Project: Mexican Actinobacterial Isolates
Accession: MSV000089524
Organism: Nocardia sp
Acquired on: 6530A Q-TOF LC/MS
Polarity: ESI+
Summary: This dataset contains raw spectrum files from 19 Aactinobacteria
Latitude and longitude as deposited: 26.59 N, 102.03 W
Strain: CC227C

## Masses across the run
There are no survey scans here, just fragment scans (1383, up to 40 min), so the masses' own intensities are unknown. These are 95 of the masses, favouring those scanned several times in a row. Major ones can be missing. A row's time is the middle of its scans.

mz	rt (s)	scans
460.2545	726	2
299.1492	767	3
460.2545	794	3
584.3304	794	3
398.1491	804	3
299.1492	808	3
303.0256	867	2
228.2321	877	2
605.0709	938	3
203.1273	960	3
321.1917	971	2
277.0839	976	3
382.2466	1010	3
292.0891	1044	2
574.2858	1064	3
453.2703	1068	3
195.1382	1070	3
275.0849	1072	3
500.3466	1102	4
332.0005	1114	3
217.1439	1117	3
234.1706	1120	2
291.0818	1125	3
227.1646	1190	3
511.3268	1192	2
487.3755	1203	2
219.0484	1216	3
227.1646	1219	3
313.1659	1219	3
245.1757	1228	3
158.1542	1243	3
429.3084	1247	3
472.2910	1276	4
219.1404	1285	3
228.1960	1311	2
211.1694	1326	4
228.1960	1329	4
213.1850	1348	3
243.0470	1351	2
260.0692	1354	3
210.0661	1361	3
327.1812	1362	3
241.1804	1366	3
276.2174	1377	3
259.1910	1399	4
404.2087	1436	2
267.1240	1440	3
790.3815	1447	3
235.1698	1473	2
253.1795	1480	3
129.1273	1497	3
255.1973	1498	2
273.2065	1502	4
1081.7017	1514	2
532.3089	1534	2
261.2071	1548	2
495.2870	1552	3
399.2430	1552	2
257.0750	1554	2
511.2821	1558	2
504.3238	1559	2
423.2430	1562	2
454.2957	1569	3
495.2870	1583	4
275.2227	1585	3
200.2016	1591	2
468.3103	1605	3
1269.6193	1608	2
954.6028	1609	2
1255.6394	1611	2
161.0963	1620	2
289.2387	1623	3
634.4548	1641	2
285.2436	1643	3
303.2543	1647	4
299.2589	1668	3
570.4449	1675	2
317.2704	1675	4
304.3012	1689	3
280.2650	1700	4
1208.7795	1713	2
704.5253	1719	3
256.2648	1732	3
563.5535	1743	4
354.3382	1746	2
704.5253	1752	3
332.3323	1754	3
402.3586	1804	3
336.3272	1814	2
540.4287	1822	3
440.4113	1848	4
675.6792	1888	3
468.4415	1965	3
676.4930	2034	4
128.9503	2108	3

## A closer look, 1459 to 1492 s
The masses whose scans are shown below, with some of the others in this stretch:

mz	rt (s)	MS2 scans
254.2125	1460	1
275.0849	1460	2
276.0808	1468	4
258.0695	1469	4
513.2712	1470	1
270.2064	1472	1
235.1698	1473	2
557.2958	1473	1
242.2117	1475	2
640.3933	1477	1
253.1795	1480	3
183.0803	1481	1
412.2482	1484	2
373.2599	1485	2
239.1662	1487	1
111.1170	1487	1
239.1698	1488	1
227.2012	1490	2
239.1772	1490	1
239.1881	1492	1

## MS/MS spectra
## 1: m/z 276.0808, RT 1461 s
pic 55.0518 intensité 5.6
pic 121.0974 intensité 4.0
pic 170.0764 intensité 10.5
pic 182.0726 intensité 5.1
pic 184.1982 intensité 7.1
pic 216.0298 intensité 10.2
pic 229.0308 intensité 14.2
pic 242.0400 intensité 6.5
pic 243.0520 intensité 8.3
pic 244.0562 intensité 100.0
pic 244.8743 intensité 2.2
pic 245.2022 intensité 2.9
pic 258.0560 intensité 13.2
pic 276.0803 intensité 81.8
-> [M+H]+ of C13H13N3O2S; best candidate, uncertain: Collismycin A, COc1cc(-c2ccccn2)nc(C=NO)c1SC.
Possible structures for C13H13N3O2S [M+H]+ (probability):
- 0.56 Collismycin A, COc1cc(-c2ccccn2)nc(C=NO)c1SC
- 0.44 other
Peaks:
- m/z 242.0400 C12H8N3OS+
- m/z 244.0562 C12H10N3OS+ (loss of CH4O)
- m/z 276.0803 C13H14N3O2S+ precursor

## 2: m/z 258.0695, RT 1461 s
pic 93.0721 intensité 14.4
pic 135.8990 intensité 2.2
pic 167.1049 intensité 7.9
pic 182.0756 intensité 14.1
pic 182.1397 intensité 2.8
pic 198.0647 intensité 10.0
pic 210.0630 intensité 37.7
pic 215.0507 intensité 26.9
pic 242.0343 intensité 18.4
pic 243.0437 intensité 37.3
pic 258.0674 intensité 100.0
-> Best ion formula, uncertain: C13H12N3OS+. This ion alone may not settle the call.

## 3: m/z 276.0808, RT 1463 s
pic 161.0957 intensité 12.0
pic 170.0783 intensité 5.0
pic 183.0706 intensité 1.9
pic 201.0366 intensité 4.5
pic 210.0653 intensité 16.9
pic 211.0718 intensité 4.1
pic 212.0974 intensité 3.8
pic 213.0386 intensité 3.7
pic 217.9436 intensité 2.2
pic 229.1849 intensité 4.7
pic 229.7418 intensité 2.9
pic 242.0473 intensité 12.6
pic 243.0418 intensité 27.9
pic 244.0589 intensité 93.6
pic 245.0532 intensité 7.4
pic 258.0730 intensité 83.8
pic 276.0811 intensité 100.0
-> Best ion formula, uncertain: C13H14N3O2S+. A better scan would help confirm this.

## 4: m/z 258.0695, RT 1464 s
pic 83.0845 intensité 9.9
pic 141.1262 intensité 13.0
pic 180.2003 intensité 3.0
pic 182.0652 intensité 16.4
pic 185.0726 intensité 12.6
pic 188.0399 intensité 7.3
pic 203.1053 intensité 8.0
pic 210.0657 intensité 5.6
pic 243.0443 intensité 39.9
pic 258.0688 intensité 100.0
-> Best ion formula, uncertain: C13H12N3OS+. This ion alone may not settle the call.
Peaks:
- m/z 185.0726 C11H9N2O+ (loss of C2H3NS)
- m/z 210.0657 C12H8N3O+ (loss of CH4S)
- m/z 258.0688 C13H12N3OS+ precursor

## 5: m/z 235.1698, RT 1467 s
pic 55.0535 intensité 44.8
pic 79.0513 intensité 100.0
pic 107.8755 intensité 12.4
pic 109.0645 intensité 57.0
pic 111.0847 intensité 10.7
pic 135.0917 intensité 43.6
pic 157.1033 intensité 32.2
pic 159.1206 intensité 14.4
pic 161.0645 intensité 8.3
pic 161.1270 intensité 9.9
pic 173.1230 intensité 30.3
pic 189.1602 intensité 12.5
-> Best ion formula, uncertain: C15H23O2+. Some main peaks are unassigned, so the spectrum may be mixed.

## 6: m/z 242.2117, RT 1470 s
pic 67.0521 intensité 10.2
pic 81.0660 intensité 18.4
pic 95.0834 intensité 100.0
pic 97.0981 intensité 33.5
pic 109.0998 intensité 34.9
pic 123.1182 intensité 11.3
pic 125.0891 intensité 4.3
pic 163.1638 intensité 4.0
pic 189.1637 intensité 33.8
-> Ion formula C14H28NO2+; adduct and structure open. A better scan would help confirm this. Some main peaks are unassigned, so the spectrum may be mixed.

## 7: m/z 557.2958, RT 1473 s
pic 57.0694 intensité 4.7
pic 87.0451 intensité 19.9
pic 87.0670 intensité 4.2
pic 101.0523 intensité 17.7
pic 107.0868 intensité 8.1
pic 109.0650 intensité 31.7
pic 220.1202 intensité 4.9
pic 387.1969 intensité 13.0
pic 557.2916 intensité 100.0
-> Low-mass fragments fit 107.0868 C8H11+, 87.0451 C4H7O2+, 57.0694 C4H9+.

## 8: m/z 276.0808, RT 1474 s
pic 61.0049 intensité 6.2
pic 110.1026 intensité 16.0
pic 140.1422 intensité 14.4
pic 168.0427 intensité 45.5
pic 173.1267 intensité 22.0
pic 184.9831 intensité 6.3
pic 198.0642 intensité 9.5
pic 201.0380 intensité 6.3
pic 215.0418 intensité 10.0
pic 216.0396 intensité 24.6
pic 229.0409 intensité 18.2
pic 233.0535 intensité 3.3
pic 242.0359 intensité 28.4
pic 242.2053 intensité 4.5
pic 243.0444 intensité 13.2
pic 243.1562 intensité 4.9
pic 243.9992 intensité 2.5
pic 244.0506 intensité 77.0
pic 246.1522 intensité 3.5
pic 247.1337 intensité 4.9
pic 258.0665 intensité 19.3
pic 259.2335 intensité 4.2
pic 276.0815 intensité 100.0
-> [M+H]+ of C13H13N3O2S; best candidate, uncertain: Collismycin A, COc1cc(-c2ccccn2)nc(C=NO)c1SC.
Possible structures for C13H13N3O2S [M+H]+ (probability):
- 0.56 Collismycin A, COc1cc(-c2ccccn2)nc(C=NO)c1SC
- 0.03 CSc1c(O)cc(-c2cc(C)ccn2)nc1C=NO (in silico)
- 0.41 other
Peaks:
- m/z 168.0427 C11H6NO+
- m/z 198.0642 C11H8N3O+ (loss of C2H6OS)
- m/z 201.0380 C12H9OS+ (loss of CH5N3O)
- m/z 229.0409 C12H9N2OS+ (loss of CH5NO)
- m/z 242.0359 C12H8N3OS+
- m/z 244.0506 C12H10N3OS+ (loss of CH4O)
- m/z 258.0665 C13H12N3OS+ (loss of H2O)
- m/z 276.0815 C13H14N3O2S+ precursor

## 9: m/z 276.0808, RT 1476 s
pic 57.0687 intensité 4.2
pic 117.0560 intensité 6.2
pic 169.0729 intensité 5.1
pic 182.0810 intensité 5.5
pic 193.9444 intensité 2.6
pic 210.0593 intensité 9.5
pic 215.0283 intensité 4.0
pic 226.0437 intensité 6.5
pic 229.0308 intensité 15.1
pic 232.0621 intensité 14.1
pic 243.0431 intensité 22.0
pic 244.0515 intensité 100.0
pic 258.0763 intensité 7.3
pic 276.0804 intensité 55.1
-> [M+H]+ of C13H13N3O2S, probably Collismycin A, COc1cc(-c2ccccn2)nc(C=NO)c1SC.
Possible structures for C13H13N3O2S [M+H]+ (probability):
- 0.81 Collismycin A, COc1cc(-c2ccccn2)nc(C=NO)c1SC
- 0.19 other
Peaks:
- m/z 57.0687 C4H9+
- m/z 210.0593 C10H12NO2S+ (loss of C3H2N2)
- m/z 226.0437 C12H8N3S+
- m/z 244.0515 C12H10N3OS+ (loss of CH4O)
- m/z 276.0804 C13H14N3O2S+ precursor

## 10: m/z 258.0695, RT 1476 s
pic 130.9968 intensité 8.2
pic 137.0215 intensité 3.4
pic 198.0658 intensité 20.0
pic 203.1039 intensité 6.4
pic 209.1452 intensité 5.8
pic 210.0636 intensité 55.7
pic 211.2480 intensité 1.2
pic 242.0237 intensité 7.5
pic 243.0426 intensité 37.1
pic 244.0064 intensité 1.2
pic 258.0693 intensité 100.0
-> Best ion formula, uncertain: C13H12N3OS+. This ion alone may not settle the call.
Peaks:
- m/z 198.0658 C11H8N3O+ (loss of C2H4S)
- m/z 210.0636 C12H8N3O+ (loss of CH4S)
- m/z 258.0693 C13H12N3OS+ precursor

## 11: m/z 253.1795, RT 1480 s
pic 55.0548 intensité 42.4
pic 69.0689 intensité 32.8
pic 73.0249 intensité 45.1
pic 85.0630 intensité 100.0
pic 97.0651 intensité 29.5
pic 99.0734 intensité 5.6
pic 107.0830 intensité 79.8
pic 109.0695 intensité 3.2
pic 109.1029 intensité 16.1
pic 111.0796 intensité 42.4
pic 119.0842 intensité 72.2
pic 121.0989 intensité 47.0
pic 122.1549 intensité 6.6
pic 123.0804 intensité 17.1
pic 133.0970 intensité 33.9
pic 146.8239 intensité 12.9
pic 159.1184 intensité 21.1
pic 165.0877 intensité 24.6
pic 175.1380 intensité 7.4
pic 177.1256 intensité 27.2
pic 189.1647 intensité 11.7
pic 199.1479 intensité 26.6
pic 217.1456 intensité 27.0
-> Ion C15H25O3+, likely [M+H]+ of C15H24O3; structure open.
Possible structures for C15H24O3 [M+H]+ (probability):
- 0.39 7-methylidene-10-oxo-4-propan-2-ylundec-5-enoic acid, C=C(C=CC(CCC(=O)O)C(C)C)CCC(C)=O
- 0.61 other
Peaks:
- m/z 55.0548 C4H7+
- m/z 69.0689 C5H9+
- m/z 85.0630 C5H9O+
- m/z 97.0651 C6H9O+
- m/z 111.0796 C7H11O+
- m/z 119.0842 C9H11+
- m/z 123.0804 C8H11O+
- m/z 159.1184 C12H15+
- m/z 177.1256 C12H17O+ (loss of C3H8O2)
- m/z 189.1647 C14H21+ (loss of CH2O2 + H2O)
- m/z 199.1479 C15H19+ (loss of 3 H2O)

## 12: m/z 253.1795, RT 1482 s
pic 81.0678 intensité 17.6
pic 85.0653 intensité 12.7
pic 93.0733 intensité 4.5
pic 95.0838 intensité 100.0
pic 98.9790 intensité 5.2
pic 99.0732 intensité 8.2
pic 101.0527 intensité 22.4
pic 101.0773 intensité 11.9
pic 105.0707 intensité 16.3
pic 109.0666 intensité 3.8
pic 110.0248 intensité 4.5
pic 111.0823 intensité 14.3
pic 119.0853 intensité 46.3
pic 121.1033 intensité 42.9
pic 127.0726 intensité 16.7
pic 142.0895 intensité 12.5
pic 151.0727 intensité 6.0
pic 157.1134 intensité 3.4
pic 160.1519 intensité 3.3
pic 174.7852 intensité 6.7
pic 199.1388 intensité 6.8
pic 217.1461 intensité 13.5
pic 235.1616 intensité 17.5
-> Best ion formula, uncertain: C15H25O3+.
Peaks:
- m/z 85.0653 C5H9O+
- m/z 95.0838 C7H11+
- m/z 105.0707 C8H9+
- m/z 119.0853 C9H11+

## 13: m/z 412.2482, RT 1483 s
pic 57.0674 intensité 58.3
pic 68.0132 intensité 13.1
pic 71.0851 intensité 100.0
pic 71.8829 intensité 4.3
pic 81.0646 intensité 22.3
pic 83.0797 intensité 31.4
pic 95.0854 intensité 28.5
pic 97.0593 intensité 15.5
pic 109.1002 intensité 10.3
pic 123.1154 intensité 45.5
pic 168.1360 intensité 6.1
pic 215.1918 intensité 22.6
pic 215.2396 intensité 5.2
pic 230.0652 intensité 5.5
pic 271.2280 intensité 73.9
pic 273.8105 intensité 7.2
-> Lipid: LPE 13:0 (C18H38NO7P, [M+H]+). The spectrum gives chain length, not branching or attachment site.
Peaks:
- m/z 68.0132 C3H2NO+
- m/z 71.0851 C5H11+
- m/z 95.0854 C7H11+
- m/z 109.1002 C8H13+
- m/z 123.1154 C9H15+
- m/z 168.1360 C10H18NO+
- m/z 271.2280 C16H31O3+

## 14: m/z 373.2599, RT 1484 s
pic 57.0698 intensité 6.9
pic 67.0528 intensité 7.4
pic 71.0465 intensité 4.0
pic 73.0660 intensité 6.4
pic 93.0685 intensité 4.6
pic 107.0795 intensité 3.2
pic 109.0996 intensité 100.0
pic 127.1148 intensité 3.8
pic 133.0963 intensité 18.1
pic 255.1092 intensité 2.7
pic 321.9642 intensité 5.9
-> Best ion formula, uncertain: C20H37O6+.
Possible structures for C20H36O6 [M+H]+ (probability):
- 0.41 4,7-di(butanoyloxy)octyl butanoate, CCCC(=O)OCCCC(CCC(C)OC(=O)CCC)OC(=O)CCC
- 0.59 other
Peaks:
- m/z 57.0698 C4H9+
- m/z 67.0528 C5H7+
- m/z 73.0660 C4H9O+
- m/z 93.0685 C7H9+
- m/z 109.0996 C8H13+

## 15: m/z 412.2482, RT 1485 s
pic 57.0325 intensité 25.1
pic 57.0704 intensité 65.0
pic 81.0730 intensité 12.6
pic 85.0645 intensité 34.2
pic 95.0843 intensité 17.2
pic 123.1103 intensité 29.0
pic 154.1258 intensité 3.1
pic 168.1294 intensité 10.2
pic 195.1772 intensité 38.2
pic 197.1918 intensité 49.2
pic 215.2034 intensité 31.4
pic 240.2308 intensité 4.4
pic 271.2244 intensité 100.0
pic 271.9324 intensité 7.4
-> Fragments are those of a lysophosphatidylethanolamine. Mass fits LPE 13:0, C18H38NO7P, as [M+H]+. The spectrum gives chain length, not branching or attachment site.
Peaks:
- m/z 57.0325 C3H5O+
- m/z 57.0704 C4H9+
- m/z 85.0645 C5H9O+
- m/z 95.0843 C7H11+
- m/z 197.1918 C13H25O+
- m/z 240.2308 C15H30NO+
- m/z 271.2244 C16H31O3+

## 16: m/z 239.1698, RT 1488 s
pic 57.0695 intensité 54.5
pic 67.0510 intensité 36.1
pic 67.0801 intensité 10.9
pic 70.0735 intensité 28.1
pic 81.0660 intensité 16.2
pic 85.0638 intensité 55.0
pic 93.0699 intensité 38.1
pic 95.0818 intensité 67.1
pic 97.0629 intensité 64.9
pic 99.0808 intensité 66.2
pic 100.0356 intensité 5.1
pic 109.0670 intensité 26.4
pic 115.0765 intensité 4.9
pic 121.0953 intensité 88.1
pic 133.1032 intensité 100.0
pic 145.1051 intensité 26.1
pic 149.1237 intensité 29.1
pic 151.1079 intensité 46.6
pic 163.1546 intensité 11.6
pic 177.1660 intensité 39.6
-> Low-mass fragments fit 163.1546 C6H19N4O+, 121.0953 C4H13N2O2+, 57.0695 C4H9+.

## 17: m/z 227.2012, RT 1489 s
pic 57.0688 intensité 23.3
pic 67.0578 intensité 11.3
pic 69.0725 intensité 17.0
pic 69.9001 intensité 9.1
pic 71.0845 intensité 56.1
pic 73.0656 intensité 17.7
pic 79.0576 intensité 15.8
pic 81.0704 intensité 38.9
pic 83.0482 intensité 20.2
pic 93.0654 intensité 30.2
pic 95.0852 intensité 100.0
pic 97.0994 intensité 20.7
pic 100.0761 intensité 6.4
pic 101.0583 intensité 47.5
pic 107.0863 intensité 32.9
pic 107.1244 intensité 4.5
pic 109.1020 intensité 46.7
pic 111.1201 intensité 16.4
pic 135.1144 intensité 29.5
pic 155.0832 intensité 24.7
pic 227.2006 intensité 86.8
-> Ion C14H27O2+, likely [M+H]+ of C14H26O2; structure open.
Peaks:
- m/z 57.0688 C4H9+
- m/z 71.0845 C5H11+
- m/z 73.0656 C4H9O+
- m/z 81.0704 C6H9+
- m/z 83.0482 C5H7O+
- m/z 95.0852 C7H11+
- m/z 97.0994 C7H13+
- m/z 101.0583 C5H9O2+
- m/z 107.0863 C8H11+
- m/z 109.1020 C8H13+
- m/z 227.2006 C14H27O2+ precursor

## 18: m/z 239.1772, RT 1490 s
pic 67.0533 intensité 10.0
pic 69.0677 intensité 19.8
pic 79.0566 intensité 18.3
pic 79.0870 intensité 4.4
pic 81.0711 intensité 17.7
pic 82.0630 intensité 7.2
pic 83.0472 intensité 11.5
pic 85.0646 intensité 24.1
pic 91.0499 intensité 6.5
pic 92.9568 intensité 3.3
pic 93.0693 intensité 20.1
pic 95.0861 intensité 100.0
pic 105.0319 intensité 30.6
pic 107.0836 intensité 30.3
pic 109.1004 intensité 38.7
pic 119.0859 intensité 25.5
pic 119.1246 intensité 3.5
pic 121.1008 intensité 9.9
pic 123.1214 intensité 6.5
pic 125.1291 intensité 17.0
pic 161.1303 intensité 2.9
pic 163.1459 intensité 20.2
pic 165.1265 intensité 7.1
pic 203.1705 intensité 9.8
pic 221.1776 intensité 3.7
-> Low-mass fragments fit 95.0861 C7H11+, 81.0711 C6H9+. Candidate ion formulas, none certain: C13H23N2O2+, score 0.13.

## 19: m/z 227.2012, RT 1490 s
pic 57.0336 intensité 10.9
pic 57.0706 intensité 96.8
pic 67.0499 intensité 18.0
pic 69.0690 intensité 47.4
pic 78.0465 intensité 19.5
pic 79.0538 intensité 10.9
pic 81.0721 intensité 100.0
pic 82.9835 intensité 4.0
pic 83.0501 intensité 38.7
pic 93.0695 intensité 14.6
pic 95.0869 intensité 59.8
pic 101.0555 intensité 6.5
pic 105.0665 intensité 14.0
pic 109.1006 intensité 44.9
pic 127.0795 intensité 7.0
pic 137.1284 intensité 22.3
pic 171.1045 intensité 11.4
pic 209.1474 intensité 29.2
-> Low-mass fragments fit 95.0869 C7H11+, 69.0690 C5H9+, 57.0706 C4H9+, 57.0336 C3H5O+.

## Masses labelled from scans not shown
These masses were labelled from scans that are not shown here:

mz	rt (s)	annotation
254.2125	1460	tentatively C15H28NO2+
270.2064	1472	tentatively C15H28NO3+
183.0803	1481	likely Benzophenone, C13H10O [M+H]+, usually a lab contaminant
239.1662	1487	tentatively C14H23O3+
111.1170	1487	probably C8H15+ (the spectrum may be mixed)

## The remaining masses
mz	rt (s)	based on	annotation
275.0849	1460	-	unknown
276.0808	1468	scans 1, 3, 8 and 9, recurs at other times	likely Collismycin A, C13H13N3O2S [M+H]+ (perhaps background, or a peak's tail)
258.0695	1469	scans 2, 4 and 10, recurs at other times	tentatively C13H12N3OS+ (perhaps background, or a peak's tail)
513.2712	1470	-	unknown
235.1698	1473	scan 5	tentatively C15H23O2+ (the spectrum may be mixed)
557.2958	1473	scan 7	unknown
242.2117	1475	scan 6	probably C14H28NO2+ (the spectrum may be mixed)
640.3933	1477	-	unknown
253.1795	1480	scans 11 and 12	probably C15H24O3 [M+H]+
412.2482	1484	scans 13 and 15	LPE 13:0, C18H38NO7P [M+H]+
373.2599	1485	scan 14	tentatively C20H37O6+
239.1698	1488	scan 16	unknown
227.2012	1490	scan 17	probably C14H26O2 [M+H]+
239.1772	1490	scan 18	unknown
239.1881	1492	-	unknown